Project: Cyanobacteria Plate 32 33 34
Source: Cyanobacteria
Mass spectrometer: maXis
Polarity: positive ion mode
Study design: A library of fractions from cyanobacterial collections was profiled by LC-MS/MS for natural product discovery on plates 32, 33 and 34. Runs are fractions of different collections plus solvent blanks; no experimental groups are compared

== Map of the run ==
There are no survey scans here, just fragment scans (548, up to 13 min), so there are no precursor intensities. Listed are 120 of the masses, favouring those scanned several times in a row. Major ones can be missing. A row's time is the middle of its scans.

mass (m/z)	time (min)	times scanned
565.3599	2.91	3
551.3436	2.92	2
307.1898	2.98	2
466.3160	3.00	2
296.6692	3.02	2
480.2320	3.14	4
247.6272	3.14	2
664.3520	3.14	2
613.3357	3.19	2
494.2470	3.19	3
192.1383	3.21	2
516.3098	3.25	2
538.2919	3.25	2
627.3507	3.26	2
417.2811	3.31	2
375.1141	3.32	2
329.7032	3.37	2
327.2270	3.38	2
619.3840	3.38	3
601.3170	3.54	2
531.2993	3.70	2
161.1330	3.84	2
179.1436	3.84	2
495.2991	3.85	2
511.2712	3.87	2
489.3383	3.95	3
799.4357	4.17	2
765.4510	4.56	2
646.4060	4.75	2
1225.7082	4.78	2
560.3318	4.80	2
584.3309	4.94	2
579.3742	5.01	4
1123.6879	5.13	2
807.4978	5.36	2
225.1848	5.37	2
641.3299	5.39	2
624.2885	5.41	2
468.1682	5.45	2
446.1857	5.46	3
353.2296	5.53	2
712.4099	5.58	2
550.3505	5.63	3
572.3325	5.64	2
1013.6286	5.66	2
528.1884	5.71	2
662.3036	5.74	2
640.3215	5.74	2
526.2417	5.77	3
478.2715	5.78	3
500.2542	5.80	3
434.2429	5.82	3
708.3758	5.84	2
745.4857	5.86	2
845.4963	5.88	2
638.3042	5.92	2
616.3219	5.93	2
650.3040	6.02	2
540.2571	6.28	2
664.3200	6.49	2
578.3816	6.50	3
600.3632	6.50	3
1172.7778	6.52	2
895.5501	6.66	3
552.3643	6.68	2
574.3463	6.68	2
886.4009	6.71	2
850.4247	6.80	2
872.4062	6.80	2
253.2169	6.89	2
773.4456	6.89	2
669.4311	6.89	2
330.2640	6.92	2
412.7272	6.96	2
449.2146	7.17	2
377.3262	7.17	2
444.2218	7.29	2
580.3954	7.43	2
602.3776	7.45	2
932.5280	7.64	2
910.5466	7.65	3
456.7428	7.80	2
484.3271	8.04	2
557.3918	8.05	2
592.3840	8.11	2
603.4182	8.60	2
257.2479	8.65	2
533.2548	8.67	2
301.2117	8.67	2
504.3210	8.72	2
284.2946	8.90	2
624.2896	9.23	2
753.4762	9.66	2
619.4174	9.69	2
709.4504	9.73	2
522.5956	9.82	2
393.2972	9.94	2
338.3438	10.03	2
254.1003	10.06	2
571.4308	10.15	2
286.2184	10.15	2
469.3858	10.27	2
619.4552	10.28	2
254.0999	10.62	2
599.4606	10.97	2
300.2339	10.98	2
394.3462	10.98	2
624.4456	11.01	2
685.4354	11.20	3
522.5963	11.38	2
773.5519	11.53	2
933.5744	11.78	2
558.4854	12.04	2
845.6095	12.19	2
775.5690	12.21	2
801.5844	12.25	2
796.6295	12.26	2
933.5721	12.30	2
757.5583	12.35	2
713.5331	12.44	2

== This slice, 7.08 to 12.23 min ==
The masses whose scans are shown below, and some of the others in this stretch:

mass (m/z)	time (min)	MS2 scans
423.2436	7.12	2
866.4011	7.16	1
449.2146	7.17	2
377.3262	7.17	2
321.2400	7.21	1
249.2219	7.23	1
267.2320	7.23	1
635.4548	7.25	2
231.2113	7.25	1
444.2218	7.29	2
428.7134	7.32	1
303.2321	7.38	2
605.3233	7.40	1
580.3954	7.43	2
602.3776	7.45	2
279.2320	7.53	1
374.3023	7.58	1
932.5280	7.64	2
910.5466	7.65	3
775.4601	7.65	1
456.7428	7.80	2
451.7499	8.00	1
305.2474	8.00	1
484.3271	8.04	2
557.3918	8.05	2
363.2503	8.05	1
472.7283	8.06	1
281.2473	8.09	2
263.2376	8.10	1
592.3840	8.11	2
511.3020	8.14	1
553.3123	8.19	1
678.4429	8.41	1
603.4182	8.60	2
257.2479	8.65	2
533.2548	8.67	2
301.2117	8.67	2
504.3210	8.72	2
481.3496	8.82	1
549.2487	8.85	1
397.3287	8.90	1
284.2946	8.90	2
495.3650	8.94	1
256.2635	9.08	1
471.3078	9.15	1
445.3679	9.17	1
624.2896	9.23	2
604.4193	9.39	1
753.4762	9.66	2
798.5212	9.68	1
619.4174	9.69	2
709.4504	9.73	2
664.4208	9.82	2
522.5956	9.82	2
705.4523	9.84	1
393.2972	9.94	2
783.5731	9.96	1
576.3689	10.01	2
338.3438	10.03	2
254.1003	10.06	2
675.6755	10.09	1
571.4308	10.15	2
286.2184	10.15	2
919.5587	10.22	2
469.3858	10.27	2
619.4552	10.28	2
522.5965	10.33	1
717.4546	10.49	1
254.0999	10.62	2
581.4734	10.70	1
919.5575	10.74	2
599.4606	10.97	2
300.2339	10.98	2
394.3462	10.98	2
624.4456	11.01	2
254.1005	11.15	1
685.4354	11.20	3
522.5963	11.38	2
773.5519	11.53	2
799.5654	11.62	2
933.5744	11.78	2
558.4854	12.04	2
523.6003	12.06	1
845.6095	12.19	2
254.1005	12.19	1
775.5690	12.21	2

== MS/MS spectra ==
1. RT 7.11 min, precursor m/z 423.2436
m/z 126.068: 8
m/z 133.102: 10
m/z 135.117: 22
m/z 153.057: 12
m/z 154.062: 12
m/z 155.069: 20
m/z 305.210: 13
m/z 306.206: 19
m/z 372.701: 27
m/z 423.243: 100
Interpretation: Low-mass fragments fit 135.117 C10H15+.

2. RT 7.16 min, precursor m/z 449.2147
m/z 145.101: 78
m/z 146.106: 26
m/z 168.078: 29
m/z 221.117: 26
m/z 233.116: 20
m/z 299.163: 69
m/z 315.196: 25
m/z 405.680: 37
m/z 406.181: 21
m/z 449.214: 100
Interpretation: Low-mass fragments fit 145.101 C11H13+.

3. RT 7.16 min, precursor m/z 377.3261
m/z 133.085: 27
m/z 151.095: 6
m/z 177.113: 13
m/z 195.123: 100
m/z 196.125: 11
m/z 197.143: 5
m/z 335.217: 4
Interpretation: [M+H]+ of C21H44O5; a weak lead is 2-[2-[2-(2-tridecoxyethoxy)ethoxy]ethoxy]ethanol, CCCCCCCCCCCCCOCCOCCOCCOCCO or something close to it.

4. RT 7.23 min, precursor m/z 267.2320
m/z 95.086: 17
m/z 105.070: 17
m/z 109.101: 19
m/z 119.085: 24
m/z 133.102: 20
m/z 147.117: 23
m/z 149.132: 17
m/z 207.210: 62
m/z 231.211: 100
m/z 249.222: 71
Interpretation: Fragment formulas: 249.222 C17H29O+, 231.211 C17H27+, 207.210 C15H27+. Composition C17H31O2+; not identified further.
Structure candidates for C17H30O2 [M+H]+, most likely first: 29% 5-[(E)-tridec-4-enyl]oxolan-2-one, CCCCCCCCC=CCCCC1CCC(=O)O1; 71% something else

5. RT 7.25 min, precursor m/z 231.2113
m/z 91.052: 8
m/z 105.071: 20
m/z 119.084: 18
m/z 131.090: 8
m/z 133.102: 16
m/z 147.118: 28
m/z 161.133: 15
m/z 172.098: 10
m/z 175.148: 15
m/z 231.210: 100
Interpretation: Composition C17H27+; not identified further. This ion alone may not settle the call.

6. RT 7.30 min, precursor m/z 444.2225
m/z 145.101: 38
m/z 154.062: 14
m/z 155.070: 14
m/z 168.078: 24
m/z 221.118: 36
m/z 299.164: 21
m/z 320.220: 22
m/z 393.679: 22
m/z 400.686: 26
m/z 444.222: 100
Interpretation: Low-mass fragments fit 145.101 C11H13+.

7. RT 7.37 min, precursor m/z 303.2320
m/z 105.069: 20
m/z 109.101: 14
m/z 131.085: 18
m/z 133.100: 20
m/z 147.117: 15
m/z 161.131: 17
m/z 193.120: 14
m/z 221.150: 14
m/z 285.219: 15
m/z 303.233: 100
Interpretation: Fragment formulas: 147.117 C11H15+, 131.085 C10H11+, 105.069 C8H9+. Composition C20H31O2+; not identified further.

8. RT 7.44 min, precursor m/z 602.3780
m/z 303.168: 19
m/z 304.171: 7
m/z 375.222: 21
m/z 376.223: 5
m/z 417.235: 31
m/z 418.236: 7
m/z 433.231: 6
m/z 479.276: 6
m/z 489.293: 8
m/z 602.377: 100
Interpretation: Ranked ion formulas (unconfirmed): C29H58NNaO8P+ 0.16.

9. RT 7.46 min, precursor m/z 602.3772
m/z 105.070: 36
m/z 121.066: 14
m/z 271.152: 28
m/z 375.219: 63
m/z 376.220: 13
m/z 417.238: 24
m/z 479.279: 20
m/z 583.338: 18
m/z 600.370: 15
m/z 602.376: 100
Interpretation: Low-mass fragments fit 105.070 C8H9+.

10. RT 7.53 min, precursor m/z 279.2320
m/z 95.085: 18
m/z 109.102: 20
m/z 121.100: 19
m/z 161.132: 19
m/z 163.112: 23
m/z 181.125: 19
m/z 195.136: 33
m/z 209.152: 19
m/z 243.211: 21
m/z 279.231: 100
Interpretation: Fragments: 243.211 C18H27+, 163.112 C11H15O+, 109.102 C8H13+. Composition C18H31O2+; not identified further.

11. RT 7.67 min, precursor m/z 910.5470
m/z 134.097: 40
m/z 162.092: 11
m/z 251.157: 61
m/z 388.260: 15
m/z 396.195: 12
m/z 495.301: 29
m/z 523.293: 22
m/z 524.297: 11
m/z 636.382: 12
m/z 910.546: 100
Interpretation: Low-mass fragments fit 134.097 C9H12N+.

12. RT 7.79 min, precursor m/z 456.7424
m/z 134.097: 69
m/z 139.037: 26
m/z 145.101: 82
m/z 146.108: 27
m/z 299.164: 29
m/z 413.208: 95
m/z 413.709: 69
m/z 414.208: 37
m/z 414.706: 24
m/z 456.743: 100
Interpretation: Low-mass fragments fit 145.101 C11H13+, 134.097 C9H12N+.

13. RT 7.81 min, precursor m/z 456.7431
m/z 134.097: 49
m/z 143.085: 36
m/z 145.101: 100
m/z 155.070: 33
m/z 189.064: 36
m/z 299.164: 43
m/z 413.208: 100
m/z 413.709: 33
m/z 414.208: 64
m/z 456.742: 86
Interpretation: Low-mass fragments fit 145.101 C11H13+, 143.085 C11H11+, 134.097 C9H12N+.

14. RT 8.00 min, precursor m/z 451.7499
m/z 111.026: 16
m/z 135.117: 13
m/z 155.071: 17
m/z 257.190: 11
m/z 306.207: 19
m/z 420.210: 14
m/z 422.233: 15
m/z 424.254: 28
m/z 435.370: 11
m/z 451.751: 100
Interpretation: Low-mass fragments fit 135.117 C10H15+.

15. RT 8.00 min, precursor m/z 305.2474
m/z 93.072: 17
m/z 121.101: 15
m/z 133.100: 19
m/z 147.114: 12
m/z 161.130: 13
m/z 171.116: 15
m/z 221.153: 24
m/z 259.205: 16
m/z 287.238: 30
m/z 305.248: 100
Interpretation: Composition C20H33O2+; not identified further.

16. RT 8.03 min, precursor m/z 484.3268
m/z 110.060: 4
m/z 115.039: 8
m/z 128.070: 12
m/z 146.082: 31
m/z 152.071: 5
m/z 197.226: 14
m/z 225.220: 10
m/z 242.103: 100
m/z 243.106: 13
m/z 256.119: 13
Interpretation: Tentative composition C26H46NO7+.

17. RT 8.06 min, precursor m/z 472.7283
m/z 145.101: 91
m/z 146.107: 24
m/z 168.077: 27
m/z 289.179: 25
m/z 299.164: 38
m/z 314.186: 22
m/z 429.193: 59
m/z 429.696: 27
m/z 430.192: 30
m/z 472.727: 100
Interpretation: Low-mass fragments fit 145.101 C11H13+.

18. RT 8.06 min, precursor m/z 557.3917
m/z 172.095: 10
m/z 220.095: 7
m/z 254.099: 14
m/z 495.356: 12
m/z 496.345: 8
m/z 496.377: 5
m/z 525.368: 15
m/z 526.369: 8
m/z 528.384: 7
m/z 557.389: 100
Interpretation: C31H54N2NaO5+; most likely C31H54N2O5 as [M+Na]+. No structure assigned. This scan alone may not settle the call.
Structure candidates for C31H54N2O5 [M+Na]+, most likely first: 30% CCCCCCCCCC(C)=CC(CC=CCCC(=O)N(C)C(COC)C(=O)N1CCCC1C(C)=O)OC; 70% something else

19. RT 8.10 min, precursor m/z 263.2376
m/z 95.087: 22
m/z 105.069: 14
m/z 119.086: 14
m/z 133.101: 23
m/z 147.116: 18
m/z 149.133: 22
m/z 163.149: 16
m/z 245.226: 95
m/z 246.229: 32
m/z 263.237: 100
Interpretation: Likely the lipid FA 18:2 (C18H32O2, [M+H-H2O]+).

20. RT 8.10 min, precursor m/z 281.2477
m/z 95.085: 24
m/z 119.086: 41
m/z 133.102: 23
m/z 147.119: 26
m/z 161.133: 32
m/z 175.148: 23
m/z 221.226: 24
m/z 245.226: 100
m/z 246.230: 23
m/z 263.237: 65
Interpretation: Elutes with scan 19, and together they fit one molecule, C18H32O2, as [M+H-H2O]+ there and [M+H]+ here. That would make the ion C18H33O2+.

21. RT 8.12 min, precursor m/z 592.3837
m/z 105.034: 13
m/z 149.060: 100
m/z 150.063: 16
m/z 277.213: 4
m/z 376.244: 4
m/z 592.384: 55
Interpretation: Assigned ions: 149.060 C9H9O2+, 105.034 C7H5O+. C33H54NO8+; most likely C33H50O8 as [M+NH4]+. No structure assigned. Class: Benzene and substituted derivatives.
Structure candidates for C33H50O8 [M+NH4]+, most likely first: 16% CCCCCCCCc1ccc(OCCOCCOCCOCCOCCOCCOC(=O)c2ccccc2)cc1; 15% CC(C)(C)CC(C)(C)c1ccc(OCCOCCOCCOCCOCCOCCOC(=O)c2ccccc2)cc1 (in silico); 69% something else

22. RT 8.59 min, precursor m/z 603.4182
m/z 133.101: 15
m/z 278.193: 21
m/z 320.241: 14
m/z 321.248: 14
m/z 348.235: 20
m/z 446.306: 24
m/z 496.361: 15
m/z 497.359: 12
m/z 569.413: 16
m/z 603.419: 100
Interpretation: Low-mass fragments fit 133.101 C10H13+.

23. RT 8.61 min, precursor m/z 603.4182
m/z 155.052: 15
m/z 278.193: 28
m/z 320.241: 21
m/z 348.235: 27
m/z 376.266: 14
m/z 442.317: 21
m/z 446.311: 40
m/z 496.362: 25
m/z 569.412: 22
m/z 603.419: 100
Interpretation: Unknown.

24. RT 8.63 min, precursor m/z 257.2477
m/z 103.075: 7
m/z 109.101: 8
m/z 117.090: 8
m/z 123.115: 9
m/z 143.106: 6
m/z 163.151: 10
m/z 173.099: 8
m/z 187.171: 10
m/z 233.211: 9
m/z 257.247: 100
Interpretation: Composition C16H33O2+; not identified further. This scan alone may not settle the call.

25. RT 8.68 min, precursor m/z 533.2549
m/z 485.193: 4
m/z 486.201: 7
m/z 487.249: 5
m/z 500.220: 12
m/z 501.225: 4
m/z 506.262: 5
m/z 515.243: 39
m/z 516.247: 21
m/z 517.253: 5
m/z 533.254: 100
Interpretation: Tentative composition C33H33N4O3+.

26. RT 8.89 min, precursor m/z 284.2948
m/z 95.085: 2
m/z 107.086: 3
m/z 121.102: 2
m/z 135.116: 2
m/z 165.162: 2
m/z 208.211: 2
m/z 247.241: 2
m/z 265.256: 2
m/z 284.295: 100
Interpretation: Composition C18H38NO+; not identified further.

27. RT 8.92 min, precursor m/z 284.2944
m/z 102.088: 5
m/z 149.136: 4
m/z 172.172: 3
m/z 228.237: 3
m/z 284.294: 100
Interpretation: Composition C18H38NO+; not identified further.

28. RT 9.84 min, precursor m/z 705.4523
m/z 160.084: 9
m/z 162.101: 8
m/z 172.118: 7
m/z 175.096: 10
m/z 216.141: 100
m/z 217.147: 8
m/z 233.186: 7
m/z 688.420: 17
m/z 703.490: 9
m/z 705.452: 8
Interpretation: Low-mass fragments fit 172.118 C6H14N5O+.

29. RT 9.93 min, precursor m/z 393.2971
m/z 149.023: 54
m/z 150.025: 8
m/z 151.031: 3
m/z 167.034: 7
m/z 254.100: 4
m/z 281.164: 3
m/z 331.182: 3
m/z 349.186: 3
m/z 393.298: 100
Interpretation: Composition C22H42NaO4+; not identified further. This ion alone may not settle the call.

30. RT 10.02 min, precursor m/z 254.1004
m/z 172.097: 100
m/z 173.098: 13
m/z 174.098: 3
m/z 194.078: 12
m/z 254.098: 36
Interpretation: Assigned ions: 194.078 C8H13NNaO3+, 172.097 C8H14NO3+. C10H17NNaO5+; most likely C10H17NO5 as [M+Na]+. No structure assigned.
Structure candidates for C10H17NO5 [M+Na]+, most likely first: 42% 2-[acetyl(2-acetyloxyethyl)amino]ethyl acetate, CC(=O)OCCN(CCOC(C)=O)C(C)=O; 4% (2-acetamido-3-acetyloxybutyl) acetate, CC(=O)NC(COC(C)=O)C(C)OC(C)=O; 3% CC(=O)OCC(COC(C)=O)N(C)C(C)=O (in silico); 51% something else

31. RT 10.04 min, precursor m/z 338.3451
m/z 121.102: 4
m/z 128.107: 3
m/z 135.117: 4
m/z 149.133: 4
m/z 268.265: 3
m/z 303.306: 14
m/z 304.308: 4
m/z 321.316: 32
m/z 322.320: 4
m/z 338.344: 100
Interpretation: Low-mass fragments fit 135.117 C10H15+, 121.102 C9H13+.

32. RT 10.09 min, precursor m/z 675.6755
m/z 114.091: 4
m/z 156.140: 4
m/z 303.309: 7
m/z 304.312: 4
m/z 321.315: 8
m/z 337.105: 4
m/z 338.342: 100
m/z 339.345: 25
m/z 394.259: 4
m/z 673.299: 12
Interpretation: Peaks explained: 338.342 C22H44NO+, 321.315 C22H41O+. Composition C44H87N2O2+; not identified further.

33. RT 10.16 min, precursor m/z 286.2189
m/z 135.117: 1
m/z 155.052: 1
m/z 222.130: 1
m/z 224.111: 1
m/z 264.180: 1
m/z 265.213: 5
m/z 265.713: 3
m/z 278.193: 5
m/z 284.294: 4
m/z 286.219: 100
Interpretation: No annotation.

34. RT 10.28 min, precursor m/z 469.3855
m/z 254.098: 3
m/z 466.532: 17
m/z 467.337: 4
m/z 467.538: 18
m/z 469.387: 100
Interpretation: Composition C26H54NaO5+; not identified further. This ion alone may not settle the call.

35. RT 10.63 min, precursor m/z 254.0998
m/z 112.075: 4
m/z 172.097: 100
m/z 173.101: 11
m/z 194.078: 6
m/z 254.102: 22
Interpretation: C10H17NNaO5+; most likely C10H17NO5 as [M+Na]+. No structure assigned. Class: Carboxylic acids and derivatives.
Structure candidates for C10H17NO5 [M+Na]+, most likely first: 42% 2-[acetyl(2-acetyloxyethyl)amino]ethyl acetate, CC(=O)OCCN(CCOC(C)=O)C(C)=O; 4% (2-acetamido-3-acetyloxybutyl) acetate, CC(=O)NC(COC(C)=O)C(C)OC(C)=O; 3% CC(=O)OCC(COC(C)=O)N(C)C(C)=O (in silico); 51% something else

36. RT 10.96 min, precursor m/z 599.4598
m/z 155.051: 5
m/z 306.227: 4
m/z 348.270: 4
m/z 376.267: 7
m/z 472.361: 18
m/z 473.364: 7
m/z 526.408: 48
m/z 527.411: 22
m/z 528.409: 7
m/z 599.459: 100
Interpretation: Not annotated.

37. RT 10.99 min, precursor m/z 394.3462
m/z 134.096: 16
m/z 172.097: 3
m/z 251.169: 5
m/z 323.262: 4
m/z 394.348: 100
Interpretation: [M+H]+ of C28H43N; a weak lead is DODPA, CC(C)(C)CC(C)(C)c1ccc(Nc2ccc(C(C)(C)CC(C)(C)C)cc2)cc1 or something close to it.
Structure candidates for C28H43N [M+H]+, most likely first: 43% DODPA, CC(C)(C)CC(C)(C)c1ccc(Nc2ccc(C(C)(C)CC(C)(C)C)cc2)cc1; 57% something else

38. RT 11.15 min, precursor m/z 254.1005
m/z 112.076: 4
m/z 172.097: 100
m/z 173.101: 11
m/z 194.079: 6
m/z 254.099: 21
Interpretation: C10H17NNaO5+; most likely C10H17NO5 as [M+Na]+. No structure assigned.
Structure candidates for C10H17NO5 [M+Na]+, most likely first: 42% 2-[acetyl(2-acetyloxyethyl)amino]ethyl acetate, CC(=O)OCCN(CCOC(C)=O)C(C)=O; 4% (2-acetamido-3-acetyloxybutyl) acetate, CC(=O)NC(COC(C)=O)C(C)OC(C)=O; 3% CC(=O)OCC(COC(C)=O)N(C)C(C)=O (in silico); 51% something else

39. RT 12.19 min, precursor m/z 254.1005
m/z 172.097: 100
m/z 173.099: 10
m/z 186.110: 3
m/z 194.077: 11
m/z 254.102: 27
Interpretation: C10H17NNaO5+; most likely C10H17NO5 as [M+Na]+. No structure assigned.
Structure candidates for C10H17NO5 [M+Na]+, most likely first: 42% 2-[acetyl(2-acetyloxyethyl)amino]ethyl acetate, CC(=O)OCCN(CCOC(C)=O)C(C)=O; 4% (2-acetamido-3-acetyloxybutyl) acetate, CC(=O)NC(COC(C)=O)C(C)OC(C)=O; 3% CC(=O)OCC(COC(C)=O)N(C)C(C)=O (in silico); 51% something else

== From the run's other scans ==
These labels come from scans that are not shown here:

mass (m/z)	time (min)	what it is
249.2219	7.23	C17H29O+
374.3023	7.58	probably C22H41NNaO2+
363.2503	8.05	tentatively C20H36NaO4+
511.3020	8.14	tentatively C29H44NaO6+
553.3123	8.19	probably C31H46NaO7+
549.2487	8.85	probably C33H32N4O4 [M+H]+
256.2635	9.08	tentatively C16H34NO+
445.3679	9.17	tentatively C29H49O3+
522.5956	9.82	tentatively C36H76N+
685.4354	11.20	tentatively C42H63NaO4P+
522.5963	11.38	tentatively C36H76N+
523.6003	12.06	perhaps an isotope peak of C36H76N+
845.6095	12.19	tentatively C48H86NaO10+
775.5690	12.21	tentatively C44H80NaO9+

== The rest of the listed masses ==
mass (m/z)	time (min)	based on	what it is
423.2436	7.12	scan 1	unlabelled
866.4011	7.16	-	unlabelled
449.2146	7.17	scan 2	unlabelled
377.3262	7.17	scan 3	tentatively 2-[2-[2-(2-tridecoxyethoxy)ethoxy]ethoxy]ethanol or an isomer, C21H44O5 [M+H]+, usually a lab contaminant
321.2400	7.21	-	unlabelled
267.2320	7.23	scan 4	C17H31O2+
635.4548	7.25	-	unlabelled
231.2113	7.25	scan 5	probably C17H27+
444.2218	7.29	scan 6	unlabelled
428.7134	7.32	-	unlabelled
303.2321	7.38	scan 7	probably C20H31O2+
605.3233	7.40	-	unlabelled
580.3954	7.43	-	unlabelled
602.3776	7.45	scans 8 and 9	unlabelled
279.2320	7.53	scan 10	C18H31O2+
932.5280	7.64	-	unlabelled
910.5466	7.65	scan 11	unlabelled
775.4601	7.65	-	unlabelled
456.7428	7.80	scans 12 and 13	unlabelled
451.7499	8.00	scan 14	unlabelled
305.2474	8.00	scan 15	C20H33O2+
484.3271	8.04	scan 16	tentatively C26H46NO7+
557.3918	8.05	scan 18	probably C31H54N2O5 [M+Na]+
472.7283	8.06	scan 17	unlabelled
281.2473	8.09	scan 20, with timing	probably [M+H]+ of the molecule that gives 263.2376 (likely FA 18:2)
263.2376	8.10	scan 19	likely FA 18:2, C18H32O2 [M+H-H2O]+
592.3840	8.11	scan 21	probably C33H50O8 [M+NH4]+
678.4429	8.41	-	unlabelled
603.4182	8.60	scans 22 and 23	unlabelled
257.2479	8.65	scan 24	probably C16H33O2+
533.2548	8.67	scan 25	tentatively C33H33N4O3+
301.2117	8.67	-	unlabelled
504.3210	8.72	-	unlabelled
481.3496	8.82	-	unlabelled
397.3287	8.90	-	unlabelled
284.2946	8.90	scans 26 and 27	C18H38NO+
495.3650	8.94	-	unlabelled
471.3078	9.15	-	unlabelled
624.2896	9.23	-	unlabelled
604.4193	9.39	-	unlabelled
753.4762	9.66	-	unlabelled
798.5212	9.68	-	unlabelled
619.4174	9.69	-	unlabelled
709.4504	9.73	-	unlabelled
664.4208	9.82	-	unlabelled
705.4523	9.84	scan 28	unlabelled
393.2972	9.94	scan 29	probably C22H42NaO4+
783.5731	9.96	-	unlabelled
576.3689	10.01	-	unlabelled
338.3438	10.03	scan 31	unlabelled
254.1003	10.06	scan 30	probably C10H17NO5 [M+Na]+
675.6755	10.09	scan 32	C44H87N2O2+
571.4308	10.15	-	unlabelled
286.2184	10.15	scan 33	unlabelled
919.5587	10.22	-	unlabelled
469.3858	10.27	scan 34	probably C26H54NaO5+
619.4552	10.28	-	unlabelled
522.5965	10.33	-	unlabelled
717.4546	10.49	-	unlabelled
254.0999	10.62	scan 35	probably C10H17NO5 [M+Na]+
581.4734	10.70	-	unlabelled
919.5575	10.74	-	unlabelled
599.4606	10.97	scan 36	unlabelled
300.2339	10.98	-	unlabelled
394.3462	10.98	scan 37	tentatively DODPA or an isomer, C28H43N [M+H]+, usually a lab contaminant
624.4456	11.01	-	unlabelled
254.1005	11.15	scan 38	probably C10H17NO5 [M+Na]+
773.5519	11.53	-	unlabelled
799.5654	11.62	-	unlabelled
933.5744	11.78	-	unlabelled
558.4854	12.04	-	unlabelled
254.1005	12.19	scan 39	probably C10H17NO5 [M+Na]+

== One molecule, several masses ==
- At 8.10 min, 2 masses probably come from one molecule, likely FA 18:2 (C18H32O2): 263.2376 [M+H-H2O]+ and 281.2473 [M+H]+.